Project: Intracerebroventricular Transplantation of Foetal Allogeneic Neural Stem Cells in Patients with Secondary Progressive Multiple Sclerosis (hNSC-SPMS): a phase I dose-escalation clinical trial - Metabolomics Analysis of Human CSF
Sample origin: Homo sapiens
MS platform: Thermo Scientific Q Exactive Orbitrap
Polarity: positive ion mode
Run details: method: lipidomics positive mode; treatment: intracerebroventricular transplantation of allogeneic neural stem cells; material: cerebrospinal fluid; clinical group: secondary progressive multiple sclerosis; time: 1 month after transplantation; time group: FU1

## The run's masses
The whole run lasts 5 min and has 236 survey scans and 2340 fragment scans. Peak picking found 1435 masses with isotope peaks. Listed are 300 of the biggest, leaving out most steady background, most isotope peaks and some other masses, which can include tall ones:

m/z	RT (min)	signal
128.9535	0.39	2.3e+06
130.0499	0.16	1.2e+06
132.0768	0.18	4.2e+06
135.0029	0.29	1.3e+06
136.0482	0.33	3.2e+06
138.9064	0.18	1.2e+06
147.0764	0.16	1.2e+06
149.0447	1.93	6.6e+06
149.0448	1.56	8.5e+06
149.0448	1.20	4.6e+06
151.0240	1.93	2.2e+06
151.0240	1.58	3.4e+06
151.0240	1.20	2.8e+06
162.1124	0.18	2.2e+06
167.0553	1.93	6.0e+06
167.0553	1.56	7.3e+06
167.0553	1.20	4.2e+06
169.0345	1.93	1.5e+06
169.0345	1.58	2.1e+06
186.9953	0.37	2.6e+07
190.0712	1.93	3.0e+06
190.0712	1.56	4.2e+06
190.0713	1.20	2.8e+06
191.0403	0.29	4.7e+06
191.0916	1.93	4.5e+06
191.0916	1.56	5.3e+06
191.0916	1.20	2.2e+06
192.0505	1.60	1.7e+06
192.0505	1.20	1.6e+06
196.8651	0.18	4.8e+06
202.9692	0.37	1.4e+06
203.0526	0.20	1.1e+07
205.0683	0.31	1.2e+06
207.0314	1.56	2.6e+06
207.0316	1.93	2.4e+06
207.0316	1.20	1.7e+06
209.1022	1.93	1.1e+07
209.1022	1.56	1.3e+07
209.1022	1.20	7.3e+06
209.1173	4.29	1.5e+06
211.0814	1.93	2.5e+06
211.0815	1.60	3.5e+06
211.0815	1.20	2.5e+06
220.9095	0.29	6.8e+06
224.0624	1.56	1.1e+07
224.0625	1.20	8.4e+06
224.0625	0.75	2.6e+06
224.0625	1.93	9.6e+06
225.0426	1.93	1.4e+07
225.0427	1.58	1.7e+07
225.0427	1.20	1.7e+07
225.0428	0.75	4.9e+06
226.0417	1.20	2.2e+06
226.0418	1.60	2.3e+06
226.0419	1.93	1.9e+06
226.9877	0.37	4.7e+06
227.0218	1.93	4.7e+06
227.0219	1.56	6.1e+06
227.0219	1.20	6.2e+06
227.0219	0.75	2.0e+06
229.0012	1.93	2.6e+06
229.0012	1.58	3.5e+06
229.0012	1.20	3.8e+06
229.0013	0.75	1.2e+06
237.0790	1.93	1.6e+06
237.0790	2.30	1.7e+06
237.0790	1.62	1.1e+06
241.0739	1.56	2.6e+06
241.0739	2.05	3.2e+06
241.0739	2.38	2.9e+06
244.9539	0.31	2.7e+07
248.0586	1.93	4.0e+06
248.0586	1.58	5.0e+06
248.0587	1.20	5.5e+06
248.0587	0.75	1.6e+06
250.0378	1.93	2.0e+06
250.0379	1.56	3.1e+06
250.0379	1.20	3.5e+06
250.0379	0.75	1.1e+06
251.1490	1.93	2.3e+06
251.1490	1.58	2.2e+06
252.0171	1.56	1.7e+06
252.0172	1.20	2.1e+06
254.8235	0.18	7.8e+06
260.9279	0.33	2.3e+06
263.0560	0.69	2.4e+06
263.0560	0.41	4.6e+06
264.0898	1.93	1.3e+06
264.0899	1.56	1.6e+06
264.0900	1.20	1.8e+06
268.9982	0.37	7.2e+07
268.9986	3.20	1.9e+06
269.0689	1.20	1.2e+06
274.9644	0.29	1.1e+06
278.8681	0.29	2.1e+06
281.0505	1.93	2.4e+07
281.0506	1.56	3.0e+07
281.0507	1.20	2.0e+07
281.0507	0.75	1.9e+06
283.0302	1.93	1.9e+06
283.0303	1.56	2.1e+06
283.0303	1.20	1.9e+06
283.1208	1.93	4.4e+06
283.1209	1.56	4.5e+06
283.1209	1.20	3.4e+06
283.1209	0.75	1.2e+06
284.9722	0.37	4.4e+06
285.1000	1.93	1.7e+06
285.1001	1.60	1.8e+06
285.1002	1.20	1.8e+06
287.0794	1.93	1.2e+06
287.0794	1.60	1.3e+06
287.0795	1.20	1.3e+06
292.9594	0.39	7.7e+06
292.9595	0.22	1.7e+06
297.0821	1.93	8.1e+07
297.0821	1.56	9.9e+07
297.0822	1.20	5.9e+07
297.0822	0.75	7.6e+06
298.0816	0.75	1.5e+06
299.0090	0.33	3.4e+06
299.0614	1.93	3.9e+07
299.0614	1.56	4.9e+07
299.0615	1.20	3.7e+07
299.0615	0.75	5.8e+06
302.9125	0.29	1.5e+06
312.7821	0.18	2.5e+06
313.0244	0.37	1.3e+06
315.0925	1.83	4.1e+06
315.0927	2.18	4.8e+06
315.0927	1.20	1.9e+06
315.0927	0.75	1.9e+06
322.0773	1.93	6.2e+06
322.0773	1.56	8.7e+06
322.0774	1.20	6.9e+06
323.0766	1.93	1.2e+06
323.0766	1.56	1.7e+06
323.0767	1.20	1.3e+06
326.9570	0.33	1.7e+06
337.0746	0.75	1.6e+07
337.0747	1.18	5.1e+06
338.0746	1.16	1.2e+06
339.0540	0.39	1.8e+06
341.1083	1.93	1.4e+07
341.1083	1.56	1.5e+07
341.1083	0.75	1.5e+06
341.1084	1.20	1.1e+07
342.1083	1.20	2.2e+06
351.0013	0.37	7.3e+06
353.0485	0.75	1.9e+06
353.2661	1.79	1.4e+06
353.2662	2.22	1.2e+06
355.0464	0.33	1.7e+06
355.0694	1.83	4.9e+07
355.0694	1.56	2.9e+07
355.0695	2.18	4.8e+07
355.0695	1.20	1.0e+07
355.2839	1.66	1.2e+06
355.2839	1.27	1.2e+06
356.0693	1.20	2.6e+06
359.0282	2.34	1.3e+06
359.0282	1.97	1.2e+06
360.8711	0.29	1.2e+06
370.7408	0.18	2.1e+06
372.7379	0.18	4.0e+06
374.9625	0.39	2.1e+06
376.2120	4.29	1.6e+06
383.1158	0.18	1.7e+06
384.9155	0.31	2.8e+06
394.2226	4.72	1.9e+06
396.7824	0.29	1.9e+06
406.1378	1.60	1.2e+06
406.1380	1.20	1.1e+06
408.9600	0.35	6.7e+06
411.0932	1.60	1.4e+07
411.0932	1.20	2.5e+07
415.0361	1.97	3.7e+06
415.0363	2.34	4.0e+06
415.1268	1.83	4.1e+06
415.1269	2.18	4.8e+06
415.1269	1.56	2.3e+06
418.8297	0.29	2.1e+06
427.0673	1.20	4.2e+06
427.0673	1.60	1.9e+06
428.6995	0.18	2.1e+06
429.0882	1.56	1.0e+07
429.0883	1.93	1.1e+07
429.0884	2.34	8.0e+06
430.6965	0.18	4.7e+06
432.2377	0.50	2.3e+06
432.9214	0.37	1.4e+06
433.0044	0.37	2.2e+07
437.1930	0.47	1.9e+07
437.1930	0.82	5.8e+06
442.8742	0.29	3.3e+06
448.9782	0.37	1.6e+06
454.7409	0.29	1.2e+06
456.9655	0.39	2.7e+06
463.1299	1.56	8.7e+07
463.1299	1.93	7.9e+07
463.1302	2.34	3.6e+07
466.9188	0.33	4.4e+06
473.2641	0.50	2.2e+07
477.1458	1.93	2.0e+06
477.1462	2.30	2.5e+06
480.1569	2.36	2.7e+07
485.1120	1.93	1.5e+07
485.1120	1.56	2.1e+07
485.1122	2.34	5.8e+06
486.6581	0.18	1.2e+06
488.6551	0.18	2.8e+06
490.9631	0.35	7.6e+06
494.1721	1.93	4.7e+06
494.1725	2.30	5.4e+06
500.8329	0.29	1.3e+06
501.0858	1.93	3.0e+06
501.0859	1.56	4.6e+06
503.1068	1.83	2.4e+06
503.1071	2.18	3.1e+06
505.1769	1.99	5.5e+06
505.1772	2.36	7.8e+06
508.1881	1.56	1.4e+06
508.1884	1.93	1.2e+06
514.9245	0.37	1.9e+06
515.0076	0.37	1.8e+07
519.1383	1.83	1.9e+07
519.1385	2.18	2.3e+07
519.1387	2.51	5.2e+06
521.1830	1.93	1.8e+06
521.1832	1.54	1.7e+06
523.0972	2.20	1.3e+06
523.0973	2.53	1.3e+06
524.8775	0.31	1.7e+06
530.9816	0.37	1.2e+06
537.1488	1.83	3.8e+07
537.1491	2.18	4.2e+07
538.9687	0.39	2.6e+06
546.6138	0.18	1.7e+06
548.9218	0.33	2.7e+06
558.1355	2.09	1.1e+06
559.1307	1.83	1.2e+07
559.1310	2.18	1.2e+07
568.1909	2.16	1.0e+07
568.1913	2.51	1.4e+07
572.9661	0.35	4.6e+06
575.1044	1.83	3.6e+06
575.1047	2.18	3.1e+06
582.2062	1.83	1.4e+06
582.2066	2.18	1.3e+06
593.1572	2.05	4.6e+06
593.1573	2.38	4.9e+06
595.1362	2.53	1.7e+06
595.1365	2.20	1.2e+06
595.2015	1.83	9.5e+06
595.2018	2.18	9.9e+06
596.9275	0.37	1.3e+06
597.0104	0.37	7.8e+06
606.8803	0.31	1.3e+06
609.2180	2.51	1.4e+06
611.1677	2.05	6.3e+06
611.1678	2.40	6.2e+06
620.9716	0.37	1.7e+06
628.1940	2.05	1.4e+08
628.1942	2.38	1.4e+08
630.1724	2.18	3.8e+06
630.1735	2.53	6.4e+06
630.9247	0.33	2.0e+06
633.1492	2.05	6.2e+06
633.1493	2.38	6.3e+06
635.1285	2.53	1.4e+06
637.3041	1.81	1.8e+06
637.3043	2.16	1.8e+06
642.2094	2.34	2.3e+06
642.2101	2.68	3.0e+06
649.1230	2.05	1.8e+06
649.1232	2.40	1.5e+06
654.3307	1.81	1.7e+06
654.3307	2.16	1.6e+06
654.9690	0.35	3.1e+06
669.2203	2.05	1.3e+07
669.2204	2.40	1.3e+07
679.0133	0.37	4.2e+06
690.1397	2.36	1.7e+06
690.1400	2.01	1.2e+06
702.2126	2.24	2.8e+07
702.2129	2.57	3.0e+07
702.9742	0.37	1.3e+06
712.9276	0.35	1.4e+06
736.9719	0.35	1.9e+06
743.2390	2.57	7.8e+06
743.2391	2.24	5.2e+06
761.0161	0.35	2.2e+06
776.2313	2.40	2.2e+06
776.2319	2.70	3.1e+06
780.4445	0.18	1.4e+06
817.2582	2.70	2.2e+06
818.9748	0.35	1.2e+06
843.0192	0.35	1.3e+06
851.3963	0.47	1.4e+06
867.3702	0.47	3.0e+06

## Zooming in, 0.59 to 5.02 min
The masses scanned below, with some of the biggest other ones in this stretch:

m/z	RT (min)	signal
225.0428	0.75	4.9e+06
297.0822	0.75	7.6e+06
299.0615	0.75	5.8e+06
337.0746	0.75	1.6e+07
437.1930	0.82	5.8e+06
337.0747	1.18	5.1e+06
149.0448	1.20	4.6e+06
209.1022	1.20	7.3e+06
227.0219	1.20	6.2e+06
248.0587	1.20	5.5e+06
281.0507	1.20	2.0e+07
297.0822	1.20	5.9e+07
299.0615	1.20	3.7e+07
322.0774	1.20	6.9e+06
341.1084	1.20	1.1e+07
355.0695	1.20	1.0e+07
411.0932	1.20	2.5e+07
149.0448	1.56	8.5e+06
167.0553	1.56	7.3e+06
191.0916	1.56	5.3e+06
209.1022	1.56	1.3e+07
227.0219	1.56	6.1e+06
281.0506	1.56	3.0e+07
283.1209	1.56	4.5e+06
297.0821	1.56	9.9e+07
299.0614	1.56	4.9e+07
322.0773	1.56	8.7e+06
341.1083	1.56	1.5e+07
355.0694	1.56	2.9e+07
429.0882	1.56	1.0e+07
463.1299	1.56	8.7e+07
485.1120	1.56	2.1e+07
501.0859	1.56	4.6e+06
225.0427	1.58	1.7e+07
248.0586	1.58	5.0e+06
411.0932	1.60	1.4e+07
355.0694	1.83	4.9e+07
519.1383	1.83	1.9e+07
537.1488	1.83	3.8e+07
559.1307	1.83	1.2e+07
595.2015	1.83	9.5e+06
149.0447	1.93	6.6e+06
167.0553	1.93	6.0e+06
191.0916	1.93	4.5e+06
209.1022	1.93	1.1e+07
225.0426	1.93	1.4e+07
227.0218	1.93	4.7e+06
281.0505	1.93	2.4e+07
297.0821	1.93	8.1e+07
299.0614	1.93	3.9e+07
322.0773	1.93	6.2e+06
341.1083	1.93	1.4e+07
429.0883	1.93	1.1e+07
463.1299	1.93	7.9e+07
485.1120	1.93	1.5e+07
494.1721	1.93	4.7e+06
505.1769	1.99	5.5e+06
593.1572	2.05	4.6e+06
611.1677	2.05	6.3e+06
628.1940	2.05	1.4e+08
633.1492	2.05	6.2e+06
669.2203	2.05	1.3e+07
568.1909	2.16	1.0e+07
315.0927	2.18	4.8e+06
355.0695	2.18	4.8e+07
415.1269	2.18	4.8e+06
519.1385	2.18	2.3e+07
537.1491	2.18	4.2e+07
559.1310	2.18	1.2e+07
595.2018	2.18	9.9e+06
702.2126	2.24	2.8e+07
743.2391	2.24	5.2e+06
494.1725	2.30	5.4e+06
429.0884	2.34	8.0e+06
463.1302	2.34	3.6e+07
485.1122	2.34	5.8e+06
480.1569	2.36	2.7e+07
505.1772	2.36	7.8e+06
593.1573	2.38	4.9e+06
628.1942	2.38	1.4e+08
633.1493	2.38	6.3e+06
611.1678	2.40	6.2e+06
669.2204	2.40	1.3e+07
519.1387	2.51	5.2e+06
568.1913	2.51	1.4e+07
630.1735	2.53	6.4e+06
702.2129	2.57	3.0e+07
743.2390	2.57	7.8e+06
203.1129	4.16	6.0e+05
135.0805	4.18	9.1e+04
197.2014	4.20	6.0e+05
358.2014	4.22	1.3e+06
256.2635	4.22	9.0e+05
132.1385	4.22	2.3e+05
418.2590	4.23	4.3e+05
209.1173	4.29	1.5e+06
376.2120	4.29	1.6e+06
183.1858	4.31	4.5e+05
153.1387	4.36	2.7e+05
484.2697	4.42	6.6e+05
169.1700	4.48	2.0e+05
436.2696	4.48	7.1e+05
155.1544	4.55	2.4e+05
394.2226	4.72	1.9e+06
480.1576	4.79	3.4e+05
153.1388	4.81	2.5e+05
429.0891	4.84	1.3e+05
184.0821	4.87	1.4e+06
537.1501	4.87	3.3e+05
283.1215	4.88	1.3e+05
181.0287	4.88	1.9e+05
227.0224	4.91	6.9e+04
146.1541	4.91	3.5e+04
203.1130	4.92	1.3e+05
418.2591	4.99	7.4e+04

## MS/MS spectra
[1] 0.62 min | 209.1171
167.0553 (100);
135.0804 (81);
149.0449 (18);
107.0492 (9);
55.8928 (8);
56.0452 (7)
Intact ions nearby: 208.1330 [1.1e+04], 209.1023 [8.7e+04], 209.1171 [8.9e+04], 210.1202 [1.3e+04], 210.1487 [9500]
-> Ion formula C12H17O3+; adduct and structure open. Possibly formed in the source. Some main peaks are unassigned, so the spectrum may be mixed. The spectrum may be mixed.

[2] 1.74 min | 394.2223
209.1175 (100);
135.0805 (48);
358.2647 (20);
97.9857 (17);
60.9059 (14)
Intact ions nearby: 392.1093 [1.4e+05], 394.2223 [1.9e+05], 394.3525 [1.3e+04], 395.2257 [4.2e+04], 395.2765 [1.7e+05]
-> [M+NH4]+ of C21H28O6: Bisphenol A bis(2,3-dihydroxypropyl) ether, CC(C)(c1ccc(OCC(O)CO)cc1)c1ccc(OCC(O)CO)cc1. Estimated probability 0.90.
Possible structures for C21H28O6 [M+NH4]+ (probability):
- Bisphenol A bis(2,3-dihydroxypropyl) ether, CC(C)(c1ccc(OCC(O)CO)cc1)c1ccc(OCC(O)CO)cc1 (90%)
- none of these (10%)

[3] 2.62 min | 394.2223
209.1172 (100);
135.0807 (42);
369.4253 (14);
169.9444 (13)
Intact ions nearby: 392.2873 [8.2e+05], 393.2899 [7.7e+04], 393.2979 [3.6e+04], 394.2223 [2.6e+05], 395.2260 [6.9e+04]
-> [M+NH4]+ of C21H28O6: Bisphenol A bis(2,3-dihydroxypropyl) ether, CC(C)(c1ccc(OCC(O)CO)cc1)c1ccc(OCC(O)CO)cc1. Estimated probability 0.90.
Possible structures for C21H28O6 [M+NH4]+ (probability):
- Bisphenol A bis(2,3-dihydroxypropyl) ether, CC(C)(c1ccc(OCC(O)CO)cc1)c1ccc(OCC(O)CO)cc1 (90%)
- none of these (10%)

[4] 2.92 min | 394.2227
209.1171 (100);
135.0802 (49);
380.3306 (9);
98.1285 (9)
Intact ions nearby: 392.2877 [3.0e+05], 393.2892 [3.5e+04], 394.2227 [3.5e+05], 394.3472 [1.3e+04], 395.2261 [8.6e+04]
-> [M+NH4]+ of C21H28O6: Bisphenol A bis(2,3-dihydroxypropyl) ether, CC(C)(c1ccc(OCC(O)CO)cc1)c1ccc(OCC(O)CO)cc1. Estimated probability 0.90.
Possible structures for C21H28O6 [M+NH4]+ (probability):
- Bisphenol A bis(2,3-dihydroxypropyl) ether, CC(C)(c1ccc(OCC(O)CO)cc1)c1ccc(OCC(O)CO)cc1 (90%)
- none of these (10%)

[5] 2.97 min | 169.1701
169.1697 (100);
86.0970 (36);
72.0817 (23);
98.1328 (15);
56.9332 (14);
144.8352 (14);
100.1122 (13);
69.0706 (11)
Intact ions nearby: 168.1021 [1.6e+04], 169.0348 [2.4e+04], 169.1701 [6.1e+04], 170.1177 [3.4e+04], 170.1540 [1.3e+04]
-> Ion C10H21N2+, likely [M+H]+ of C10H20N2; structure open. Estimated probability 0.86.
Possible structures (probability):
- 4-Piperidinopiperidine, C1CCN(C2CCNCC2)CC1 as [M+H]+ (21%)
- 8-ethyl-8-aza-5-azoniaspiro[4.5]decane, CCN1CC[N+]2(CCCC2)CC1 as [M]+ (3%)
- 3-N-but-2-ynylhexane-1,3-diamine, CC#CCNC(CCC)CCN as [M+H]+ (3%)
- none of these (73%)

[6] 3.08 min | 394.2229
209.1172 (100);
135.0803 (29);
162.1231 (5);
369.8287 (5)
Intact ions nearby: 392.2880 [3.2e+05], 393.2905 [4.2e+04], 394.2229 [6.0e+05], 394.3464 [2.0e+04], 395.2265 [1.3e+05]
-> [M+NH4]+ of C21H28O6: Bisphenol A bis(2,3-dihydroxypropyl) ether, CC(C)(c1ccc(OCC(O)CO)cc1)c1ccc(OCC(O)CO)cc1. Estimated probability 0.90.
Possible structures for C21H28O6 [M+NH4]+ (probability):
- Bisphenol A bis(2,3-dihydroxypropyl) ether, CC(C)(c1ccc(OCC(O)CO)cc1)c1ccc(OCC(O)CO)cc1 (90%)
- none of these (10%)

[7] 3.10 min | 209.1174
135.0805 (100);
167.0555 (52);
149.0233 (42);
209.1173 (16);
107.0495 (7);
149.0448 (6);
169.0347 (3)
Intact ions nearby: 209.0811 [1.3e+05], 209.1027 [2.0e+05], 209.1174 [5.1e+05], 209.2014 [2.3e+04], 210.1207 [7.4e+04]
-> Ion formula C12H17O3+; adduct and structure open. Possibly formed in the source. Estimated probability 0.99.

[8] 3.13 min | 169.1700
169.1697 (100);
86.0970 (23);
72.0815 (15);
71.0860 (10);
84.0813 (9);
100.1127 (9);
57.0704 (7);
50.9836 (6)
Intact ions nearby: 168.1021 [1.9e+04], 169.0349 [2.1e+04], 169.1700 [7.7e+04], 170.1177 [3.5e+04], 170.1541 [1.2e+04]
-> Ion formula C10H21N2+; adduct and structure open. Estimated probability 0.99.

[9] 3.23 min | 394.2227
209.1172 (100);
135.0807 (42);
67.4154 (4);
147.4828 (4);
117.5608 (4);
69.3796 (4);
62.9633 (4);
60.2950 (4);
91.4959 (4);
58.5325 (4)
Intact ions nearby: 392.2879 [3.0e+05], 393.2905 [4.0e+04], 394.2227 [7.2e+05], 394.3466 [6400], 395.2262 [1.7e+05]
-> Likely Bisphenol A bis(2,3-dihydroxypropyl) ether, CC(C)(c1ccc(OCC(O)CO)cc1)c1ccc(OCC(O)CO)cc1 (C21H28O6, [M+NH4]+). Estimated probability 0.81. Class: Benzene and substituted derivatives.
Possible structures for C21H28O6 [M+NH4]+ (probability):
- Bisphenol A bis(2,3-dihydroxypropyl) ether, CC(C)(c1ccc(OCC(O)CO)cc1)c1ccc(OCC(O)CO)cc1 (81%)
- none of these (19%)

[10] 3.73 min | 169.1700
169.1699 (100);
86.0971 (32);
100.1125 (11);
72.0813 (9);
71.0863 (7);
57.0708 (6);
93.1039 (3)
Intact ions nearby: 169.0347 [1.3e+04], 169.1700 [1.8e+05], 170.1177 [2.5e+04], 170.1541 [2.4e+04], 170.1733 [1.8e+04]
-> Ion formula C10H21N2+; adduct and structure open. Estimated probability 0.99.

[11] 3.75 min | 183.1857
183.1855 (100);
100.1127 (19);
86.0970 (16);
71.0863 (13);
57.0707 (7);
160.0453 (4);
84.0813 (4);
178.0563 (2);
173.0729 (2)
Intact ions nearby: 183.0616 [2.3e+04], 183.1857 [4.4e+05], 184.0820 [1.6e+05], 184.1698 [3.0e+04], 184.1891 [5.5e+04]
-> Ion formula C11H23N2+; adduct and structure open. Estimated probability 0.99.

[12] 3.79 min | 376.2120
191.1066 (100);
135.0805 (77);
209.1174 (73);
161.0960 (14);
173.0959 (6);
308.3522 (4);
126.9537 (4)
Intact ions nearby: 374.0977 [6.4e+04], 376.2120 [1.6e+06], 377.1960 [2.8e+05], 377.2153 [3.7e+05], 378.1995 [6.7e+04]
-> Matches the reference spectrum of Bisphenol A (2,3-dihydroxypropyl) glycidyl ether. Formula C21H26O5, ion [M+NH4]+, structure CC(C)(c1ccc(OCC(O)CO)cc1)c1ccc(OCC2CO2)cc1.

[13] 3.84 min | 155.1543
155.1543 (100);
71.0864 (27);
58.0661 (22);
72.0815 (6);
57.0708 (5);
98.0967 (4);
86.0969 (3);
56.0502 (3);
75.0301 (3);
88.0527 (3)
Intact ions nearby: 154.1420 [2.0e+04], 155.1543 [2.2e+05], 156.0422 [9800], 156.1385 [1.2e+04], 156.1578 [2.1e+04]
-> Ion C9H19N2+, likely [M+H]+ of C9H18N2; structure open. Estimated probability 0.74.

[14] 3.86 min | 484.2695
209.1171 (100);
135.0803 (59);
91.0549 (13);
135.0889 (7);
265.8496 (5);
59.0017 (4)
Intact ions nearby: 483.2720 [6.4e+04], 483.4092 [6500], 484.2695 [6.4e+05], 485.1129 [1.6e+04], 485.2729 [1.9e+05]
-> Ion C28H38NO6+, likely [M+NH4]+ of C28H34O6; structure open. Estimated probability 0.99.
Possible structures for C28H34O6 [M+NH4]+ (probability):
- CC(C)(c1ccc(OCC(O)CO)cc1)c1ccc(OCC(O)COCc2ccccc2)cc1 (in silico) (22%)
- none of these (78%)

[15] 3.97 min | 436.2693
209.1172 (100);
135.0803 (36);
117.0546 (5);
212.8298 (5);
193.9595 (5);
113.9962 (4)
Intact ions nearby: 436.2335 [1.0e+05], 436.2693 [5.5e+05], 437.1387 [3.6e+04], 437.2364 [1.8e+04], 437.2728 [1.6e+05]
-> Likely CC(C)OCC(O)COc1ccc(C(C)(C)c2ccc(OCC(O)CO)cc2)cc1 (C24H34O6, [M+NH4]+). Estimated probability 0.78.
Possible structures for C24H34O6 [M+NH4]+ (probability):
- CC(C)OCC(O)COc1ccc(C(C)(C)c2ccc(OCC(O)CO)cc2)cc1 (78%)
- none of these (22%)

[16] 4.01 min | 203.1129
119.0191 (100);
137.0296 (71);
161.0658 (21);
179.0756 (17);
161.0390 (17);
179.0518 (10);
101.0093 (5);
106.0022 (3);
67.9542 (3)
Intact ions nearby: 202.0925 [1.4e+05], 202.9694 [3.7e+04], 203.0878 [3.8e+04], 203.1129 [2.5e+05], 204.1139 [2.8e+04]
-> Reads as magnesium adduct ion (MgC8H19O4+). Estimated probability 0.80.

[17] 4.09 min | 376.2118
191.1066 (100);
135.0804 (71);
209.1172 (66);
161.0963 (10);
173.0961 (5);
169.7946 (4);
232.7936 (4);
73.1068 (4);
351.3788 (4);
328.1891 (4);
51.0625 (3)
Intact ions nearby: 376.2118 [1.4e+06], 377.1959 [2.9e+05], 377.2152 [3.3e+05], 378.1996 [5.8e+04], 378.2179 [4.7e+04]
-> Bisphenol A (2,3-dihydroxypropyl) glycidyl ether, C21H26O5, [M+NH4]+, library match (level 2). SMILES CC(C)(c1ccc(OCC(O)CO)cc1)c1ccc(OCC2CO2)cc1

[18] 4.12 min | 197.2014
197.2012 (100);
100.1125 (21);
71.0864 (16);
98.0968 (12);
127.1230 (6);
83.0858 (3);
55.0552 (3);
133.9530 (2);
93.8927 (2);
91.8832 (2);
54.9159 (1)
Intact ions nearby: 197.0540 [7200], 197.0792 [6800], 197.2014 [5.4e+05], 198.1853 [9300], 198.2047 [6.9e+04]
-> Ion formula C12H25N2+; adduct and structure open. Estimated probability 0.99.

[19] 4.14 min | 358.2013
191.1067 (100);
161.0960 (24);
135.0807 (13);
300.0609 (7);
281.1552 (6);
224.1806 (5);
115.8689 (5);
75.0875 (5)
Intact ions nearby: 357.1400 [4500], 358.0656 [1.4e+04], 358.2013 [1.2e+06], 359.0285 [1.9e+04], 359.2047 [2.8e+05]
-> Ion formula C21H28NO4+; adduct and structure open. Estimated probability 1.00.

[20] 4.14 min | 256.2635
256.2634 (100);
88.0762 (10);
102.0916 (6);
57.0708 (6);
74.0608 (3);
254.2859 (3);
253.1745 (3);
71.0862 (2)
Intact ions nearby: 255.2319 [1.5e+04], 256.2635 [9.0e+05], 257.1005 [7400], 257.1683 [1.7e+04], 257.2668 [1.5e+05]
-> Ion formula C16H34NO+; adduct and structure open. Estimated probability 1.00.

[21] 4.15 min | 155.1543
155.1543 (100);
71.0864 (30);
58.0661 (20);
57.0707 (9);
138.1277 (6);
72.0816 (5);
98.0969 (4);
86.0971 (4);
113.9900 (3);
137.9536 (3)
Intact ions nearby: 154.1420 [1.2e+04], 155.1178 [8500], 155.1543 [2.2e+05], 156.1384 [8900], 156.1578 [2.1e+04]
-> Ion C9H19N2+, likely [M+H]+ of C9H18N2; structure open. Estimated probability 0.74.

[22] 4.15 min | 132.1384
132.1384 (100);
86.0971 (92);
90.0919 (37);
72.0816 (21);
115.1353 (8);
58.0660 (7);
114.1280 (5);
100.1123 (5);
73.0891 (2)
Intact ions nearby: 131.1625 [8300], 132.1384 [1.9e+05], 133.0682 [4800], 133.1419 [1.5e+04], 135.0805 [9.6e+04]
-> Ion formula C7H18NO+; adduct and structure open. Estimated probability 1.00.

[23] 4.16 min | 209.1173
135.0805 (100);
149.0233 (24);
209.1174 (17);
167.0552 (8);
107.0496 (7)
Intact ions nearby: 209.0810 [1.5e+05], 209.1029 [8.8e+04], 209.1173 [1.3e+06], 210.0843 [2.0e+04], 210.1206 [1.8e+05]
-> This mass peaks at the same time as that of scan 12, whose fragments include this mass, so it may be a piece formed before the scan. From this scan alone: Ion formula C12H17O3+; adduct and structure open. Possibly formed in the source. Estimated probability 0.99.

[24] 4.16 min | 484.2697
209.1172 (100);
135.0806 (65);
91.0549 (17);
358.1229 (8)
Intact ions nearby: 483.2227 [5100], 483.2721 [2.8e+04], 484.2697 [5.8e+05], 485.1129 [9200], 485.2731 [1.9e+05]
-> Ion C28H38NO6+, likely [M+NH4]+ of C28H34O6; structure open. Estimated probability 0.99. Class: Benzene and substituted derivatives.
Possible structures for C28H34O6 [M+NH4]+ (probability):
- CC(C)(c1ccc(OCC(O)CO)cc1)c1ccc(OCC(O)COCc2ccccc2)cc1 (in silico) (22%)
- none of these (78%)

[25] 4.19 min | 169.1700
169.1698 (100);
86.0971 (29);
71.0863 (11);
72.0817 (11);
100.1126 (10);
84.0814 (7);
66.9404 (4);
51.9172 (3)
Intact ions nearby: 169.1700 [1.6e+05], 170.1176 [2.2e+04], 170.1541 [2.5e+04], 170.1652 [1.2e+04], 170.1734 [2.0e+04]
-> Ion formula C10H21N2+; adduct and structure open. Estimated probability 0.99.

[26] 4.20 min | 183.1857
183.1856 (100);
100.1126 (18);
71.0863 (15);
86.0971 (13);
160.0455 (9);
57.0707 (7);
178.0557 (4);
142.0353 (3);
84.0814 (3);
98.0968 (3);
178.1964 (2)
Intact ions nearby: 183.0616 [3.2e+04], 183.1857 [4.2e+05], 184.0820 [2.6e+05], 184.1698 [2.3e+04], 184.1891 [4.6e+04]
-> Ion formula C11H23N2+; adduct and structure open. Estimated probability 0.99.

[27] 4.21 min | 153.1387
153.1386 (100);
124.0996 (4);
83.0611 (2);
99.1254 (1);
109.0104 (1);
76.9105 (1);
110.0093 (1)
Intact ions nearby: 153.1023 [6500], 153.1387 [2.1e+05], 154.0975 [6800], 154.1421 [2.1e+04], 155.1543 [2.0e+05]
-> Ion formula C9H17N2+; adduct and structure open. Estimated probability 0.92.

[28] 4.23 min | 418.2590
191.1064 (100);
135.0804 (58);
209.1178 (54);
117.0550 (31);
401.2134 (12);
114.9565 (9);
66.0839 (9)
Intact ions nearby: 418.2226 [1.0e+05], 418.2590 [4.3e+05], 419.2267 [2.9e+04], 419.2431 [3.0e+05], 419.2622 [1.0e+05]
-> Ion C24H36NO5+, likely [M+NH4]+ of C24H32O5; structure open. Estimated probability 0.98.
Possible structures for C24H32O5 [M+NH4]+ (probability):
- CCCOCC(O)COc1ccc(C(C)(C)c2ccc(OCC3CO3)cc2)cc1 (27%)
- CC(C)OCC(O)COc1ccc(C(C)(C)c2ccc(OCC3CO3)cc2)cc1 (in silico) (16%)
- none of these (57%)

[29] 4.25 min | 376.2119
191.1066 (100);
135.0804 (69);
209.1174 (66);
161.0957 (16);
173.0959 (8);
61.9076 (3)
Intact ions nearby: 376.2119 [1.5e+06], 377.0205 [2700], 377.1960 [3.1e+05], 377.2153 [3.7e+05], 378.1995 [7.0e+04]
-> Putatively Bisphenol A (2,3-dihydroxypropyl) glycidyl ether (C21H26O5, [M+NH4]+): CC(C)(c1ccc(OCC(O)CO)cc1)c1ccc(OCC2CO2)cc1 Isomers are not excluded.

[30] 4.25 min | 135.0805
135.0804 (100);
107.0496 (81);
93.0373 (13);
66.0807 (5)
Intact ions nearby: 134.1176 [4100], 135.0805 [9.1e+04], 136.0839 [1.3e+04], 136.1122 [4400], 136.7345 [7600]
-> Ion formula C9H11O+; adduct and structure open. Estimated probability 1.00.
Possible structures for C9H10O [M+H]+ (probability):
- Chavicol, C=CCc1ccc(O)cc1 (4%)
- 3-methyl-2-oxabicyclo[3.3.1]nona-1(8),5(9),6-triene, CC1Cc2cccc(c2)O1 (4%)
- 2-allylphenol, C=CCc1ccccc1O (4%)
- none of these (88%)

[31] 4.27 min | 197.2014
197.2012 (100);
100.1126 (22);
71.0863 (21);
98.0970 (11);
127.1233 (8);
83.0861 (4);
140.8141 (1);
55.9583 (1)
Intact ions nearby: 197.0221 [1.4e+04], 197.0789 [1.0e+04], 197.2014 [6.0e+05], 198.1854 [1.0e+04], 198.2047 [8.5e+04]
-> Ion formula C12H25N2+; adduct and structure open. Estimated probability 0.99.

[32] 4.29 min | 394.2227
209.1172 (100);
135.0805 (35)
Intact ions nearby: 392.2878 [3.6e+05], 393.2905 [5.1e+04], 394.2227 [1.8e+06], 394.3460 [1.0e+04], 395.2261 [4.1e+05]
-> [M+NH4]+ of C21H28O6: Bisphenol A bis(2,3-dihydroxypropyl) ether, CC(C)(c1ccc(OCC(O)CO)cc1)c1ccc(OCC(O)CO)cc1. Estimated probability 0.90.
Possible structures for C21H28O6 [M+NH4]+ (probability):
- Bisphenol A bis(2,3-dihydroxypropyl) ether, CC(C)(c1ccc(OCC(O)CO)cc1)c1ccc(OCC(O)CO)cc1 (90%)
- none of these (10%)

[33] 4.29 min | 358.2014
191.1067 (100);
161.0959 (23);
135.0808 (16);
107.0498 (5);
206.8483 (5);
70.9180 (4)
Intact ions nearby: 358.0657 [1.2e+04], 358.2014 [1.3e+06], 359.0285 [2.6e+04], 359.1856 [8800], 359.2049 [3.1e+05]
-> Ion formula C21H28NO4+; adduct and structure open. Estimated probability 1.00.

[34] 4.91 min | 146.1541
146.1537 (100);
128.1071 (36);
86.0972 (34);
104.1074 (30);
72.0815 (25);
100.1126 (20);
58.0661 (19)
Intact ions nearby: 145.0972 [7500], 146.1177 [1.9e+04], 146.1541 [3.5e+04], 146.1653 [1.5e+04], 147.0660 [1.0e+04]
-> Neutral losses: C3H6 to 104.1074, C2H6O to 100.1126. Ion C8H20NO+, likely [M+H]+ of C8H19NO; structure open. Estimated probability 0.85. The spectrum may be mixed.

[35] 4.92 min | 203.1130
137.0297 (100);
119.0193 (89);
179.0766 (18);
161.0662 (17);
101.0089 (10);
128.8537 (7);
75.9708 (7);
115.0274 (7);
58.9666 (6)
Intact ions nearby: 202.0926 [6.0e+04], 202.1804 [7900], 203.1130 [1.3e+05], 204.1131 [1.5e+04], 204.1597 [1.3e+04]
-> Reads as magnesium adduct ion (MgC8H19O4+). Estimated probability 0.80.

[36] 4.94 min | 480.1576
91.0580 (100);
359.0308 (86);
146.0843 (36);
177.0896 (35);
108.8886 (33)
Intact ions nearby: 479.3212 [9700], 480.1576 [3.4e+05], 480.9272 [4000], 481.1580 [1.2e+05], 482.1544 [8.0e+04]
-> Reads as siloxane background ion. A better scan would help confirm this. Estimated probability 0.93.

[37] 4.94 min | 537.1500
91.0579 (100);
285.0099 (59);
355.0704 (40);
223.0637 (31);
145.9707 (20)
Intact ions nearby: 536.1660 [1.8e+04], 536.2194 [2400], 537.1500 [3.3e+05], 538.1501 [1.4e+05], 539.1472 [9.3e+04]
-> Reads as siloxane background ion. A better scan would help confirm this. Estimated probability 0.93.

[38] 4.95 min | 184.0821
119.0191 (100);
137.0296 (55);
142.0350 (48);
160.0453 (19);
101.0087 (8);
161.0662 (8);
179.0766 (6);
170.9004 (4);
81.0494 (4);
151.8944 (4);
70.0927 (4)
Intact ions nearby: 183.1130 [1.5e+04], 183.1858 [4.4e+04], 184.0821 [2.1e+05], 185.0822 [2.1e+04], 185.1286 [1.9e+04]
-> Reads as magnesium adduct ion (MgC7H14NO3+). Estimated probability 0.67.

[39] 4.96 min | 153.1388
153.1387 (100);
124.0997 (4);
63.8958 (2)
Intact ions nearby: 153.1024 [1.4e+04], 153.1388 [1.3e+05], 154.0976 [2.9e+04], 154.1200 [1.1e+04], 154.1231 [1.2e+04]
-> Ion formula C9H17N2+; adduct and structure open. A better scan would help confirm this. Estimated probability 0.97.

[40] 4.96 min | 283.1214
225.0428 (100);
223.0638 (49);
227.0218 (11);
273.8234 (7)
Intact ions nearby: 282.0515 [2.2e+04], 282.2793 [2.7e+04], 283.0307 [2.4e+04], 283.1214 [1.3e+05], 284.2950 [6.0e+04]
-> Reads as siloxane background ion. Estimated probability 0.95.

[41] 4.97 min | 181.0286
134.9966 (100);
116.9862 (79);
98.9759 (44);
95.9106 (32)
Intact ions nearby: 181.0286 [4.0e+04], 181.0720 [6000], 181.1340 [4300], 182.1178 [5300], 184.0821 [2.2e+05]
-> Reads as inorganic or metal-containing ion. Estimated probability 0.65.

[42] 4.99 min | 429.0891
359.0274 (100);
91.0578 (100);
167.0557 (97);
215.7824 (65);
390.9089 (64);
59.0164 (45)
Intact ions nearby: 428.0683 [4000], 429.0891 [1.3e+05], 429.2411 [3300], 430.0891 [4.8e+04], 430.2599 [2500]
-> Reads as siloxane background ion. A better scan would help confirm this. Estimated probability 0.93.

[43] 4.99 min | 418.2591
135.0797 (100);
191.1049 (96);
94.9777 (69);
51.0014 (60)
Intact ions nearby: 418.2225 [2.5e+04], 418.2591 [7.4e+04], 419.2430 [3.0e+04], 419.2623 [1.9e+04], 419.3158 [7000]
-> Tentative composition C24H36NO5+. A better scan would help confirm this.

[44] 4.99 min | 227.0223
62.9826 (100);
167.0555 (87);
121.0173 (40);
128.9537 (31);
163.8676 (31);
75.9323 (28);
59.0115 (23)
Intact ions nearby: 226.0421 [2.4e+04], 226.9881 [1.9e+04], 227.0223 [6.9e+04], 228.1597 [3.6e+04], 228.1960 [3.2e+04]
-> Reads as siloxane background ion. Estimated probability 0.95. The spectrum may be mixed.

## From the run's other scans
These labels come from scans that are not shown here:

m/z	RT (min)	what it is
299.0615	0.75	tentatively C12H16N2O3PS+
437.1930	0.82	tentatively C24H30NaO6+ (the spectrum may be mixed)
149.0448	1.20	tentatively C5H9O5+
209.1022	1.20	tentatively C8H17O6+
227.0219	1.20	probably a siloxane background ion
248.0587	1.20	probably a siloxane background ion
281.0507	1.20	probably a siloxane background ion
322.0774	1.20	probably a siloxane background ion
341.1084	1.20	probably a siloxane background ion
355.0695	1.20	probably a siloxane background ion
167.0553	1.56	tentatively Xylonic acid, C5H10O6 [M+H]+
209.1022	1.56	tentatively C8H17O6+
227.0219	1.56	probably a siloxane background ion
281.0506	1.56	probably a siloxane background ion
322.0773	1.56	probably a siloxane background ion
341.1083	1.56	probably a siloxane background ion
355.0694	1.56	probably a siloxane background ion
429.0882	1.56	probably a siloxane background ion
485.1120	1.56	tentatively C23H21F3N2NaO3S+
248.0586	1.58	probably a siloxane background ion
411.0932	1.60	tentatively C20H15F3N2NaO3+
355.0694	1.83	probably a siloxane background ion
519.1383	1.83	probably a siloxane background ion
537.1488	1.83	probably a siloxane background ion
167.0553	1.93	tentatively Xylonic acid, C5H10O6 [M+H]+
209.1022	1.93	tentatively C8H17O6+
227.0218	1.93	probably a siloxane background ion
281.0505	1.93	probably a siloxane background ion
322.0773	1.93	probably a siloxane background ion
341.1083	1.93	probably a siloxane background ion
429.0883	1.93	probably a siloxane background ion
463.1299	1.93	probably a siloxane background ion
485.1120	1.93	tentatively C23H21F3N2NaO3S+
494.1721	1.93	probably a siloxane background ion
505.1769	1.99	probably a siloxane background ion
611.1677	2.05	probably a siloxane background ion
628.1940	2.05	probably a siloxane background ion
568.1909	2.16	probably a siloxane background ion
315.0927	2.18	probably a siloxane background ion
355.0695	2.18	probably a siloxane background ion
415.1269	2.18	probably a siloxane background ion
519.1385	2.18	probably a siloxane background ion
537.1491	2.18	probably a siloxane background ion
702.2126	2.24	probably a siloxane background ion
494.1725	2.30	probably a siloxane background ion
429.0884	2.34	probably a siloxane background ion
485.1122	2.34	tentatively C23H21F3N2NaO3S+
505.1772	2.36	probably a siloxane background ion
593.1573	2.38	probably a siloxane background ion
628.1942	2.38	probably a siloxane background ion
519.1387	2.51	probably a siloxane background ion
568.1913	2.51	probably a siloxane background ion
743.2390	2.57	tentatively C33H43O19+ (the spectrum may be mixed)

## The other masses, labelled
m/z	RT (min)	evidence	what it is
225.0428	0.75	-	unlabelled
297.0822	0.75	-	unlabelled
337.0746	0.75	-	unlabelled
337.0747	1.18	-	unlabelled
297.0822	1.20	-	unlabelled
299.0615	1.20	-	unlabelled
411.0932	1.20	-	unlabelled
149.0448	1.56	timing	probably [M+H-H2O]+ of the molecule that gives 167.0553 (tentatively Xylonic acid)
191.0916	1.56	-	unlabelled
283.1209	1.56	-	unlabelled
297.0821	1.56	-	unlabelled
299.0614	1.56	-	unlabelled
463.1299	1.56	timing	probably [M+H]+ of the molecule that gives 485.1120 (tentatively C23H21F3N2O3S)
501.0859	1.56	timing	probably [M+K]+ of the molecule that gives 485.1120 (tentatively C23H21F3N2O3S)
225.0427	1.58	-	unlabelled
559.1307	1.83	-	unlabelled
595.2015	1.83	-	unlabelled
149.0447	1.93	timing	probably [M+H-H2O]+ of the molecule that gives 167.0553 (tentatively Xylonic acid)
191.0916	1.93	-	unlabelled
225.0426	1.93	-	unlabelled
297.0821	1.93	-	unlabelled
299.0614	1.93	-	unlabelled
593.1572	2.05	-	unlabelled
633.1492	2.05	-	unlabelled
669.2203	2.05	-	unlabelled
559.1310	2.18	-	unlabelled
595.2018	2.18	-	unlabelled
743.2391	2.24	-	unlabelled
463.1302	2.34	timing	probably [M+H]+ of the molecule that gives 485.1122 (tentatively C23H21F3N2O3S)
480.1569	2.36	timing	probably [M+NH4]+ of the molecule that gives 485.1122 (tentatively C23H21F3N2O3S)
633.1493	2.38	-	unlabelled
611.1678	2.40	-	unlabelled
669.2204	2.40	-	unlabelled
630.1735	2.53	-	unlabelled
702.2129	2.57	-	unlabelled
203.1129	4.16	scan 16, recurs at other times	probably a magnesium adduct ion (perhaps background, or a peak's tail)
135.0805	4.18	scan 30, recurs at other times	C9H11O+ (perhaps background, or a peak's tail)
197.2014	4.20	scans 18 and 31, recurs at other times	C12H25N2+ (perhaps background, or a peak's tail)
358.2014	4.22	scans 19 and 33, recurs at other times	C21H28NO4+ (perhaps background, or a peak's tail)
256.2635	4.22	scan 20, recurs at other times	C16H34NO+ (perhaps background, or a peak's tail)
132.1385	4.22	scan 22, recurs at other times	C7H18NO+ (perhaps background, or a peak's tail)
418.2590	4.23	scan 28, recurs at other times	probably C24H32O5 [M+NH4]+ (perhaps background, or a peak's tail)
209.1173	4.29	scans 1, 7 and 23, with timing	C12H17O3+, probably an in-source fragment of the molecule that gives 376.2120 (C21H26O5), usually a lab contaminant
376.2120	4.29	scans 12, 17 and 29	putatively Bisphenol A (2,3-dihydroxypropyl) glycidyl ether, C21H26O5 [M+NH4]+, usually a lab contaminant
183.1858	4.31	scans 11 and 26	C11H23N2+
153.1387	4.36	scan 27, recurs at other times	C9H17N2+ (perhaps background, or a peak's tail)
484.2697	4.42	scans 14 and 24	probably C28H34O6 [M+NH4]+
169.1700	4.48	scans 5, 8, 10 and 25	probably C10H20N2 [M+H]+
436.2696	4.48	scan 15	likely CC(C)OCC(O)COc1ccc(C(C)(C)c2ccc(OCC(O)CO)cc2)cc1, C24H34O6 [M+NH4]+, usually a lab contaminant
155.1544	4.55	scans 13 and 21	probably C9H18N2 [M+H]+
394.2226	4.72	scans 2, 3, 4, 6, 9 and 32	Bisphenol A bis(2,3-dihydroxypropyl) ether, C21H28O6 [M+NH4]+, usually a lab contaminant
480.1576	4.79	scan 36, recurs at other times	probably a siloxane background ion (perhaps background, or a peak's tail)
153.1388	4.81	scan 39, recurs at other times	probably C9H17N2+ (perhaps background, or a peak's tail)
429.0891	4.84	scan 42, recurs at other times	probably a siloxane background ion (perhaps background, or a peak's tail)
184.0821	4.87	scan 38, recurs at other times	probably a magnesium adduct ion (perhaps background, or a peak's tail)
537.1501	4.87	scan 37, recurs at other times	probably a siloxane background ion (perhaps background, or a peak's tail)
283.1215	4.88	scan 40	probably a siloxane background ion
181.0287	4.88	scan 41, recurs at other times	probably an inorganic or metal-containing ion (perhaps background, or a peak's tail)
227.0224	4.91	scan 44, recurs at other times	probably a siloxane background ion (perhaps background, or a peak's tail)
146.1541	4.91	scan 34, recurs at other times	probably C8H19NO [M+H]+ (the spectrum may be mixed) (perhaps background, or a peak's tail)
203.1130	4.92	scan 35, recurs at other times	probably a magnesium adduct ion (perhaps background, or a peak's tail)
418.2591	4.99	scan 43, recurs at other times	tentatively C24H36NO5+ (perhaps background, or a peak's tail)

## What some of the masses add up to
- At 1.56 min, 2 masses probably come from one molecule, tentatively Xylonic acid (C5H10O6): 167.0553 [M+H]+ and 149.0448 [M+H-H2O]+.
- At 1.56 min, 3 masses probably come from one molecule, C23H21F3N2O3S: 485.1120 [M+Na]+, 463.1299 [M+H]+ and 501.0859 [M+K]+.
- At 1.93 min, 2 masses probably come from one molecule, tentatively Xylonic acid (C5H10O6): 167.0553 [M+H]+ and 149.0447 [M+H-H2O]+.
- At 2.34 min, 3 masses probably come from one molecule, C23H21F3N2O3S: 485.1122 [M+Na]+, 463.1302 [M+H]+ and 480.1569 [M+NH4]+.
- At 4.29 min, 2 masses probably come from one molecule, putatively Bisphenol A (2,3-dihydroxypropyl) glycidyl ether (C21H26O5), usually a lab contaminant: 376.2120 [M+NH4]+ and 209.1173 fragment.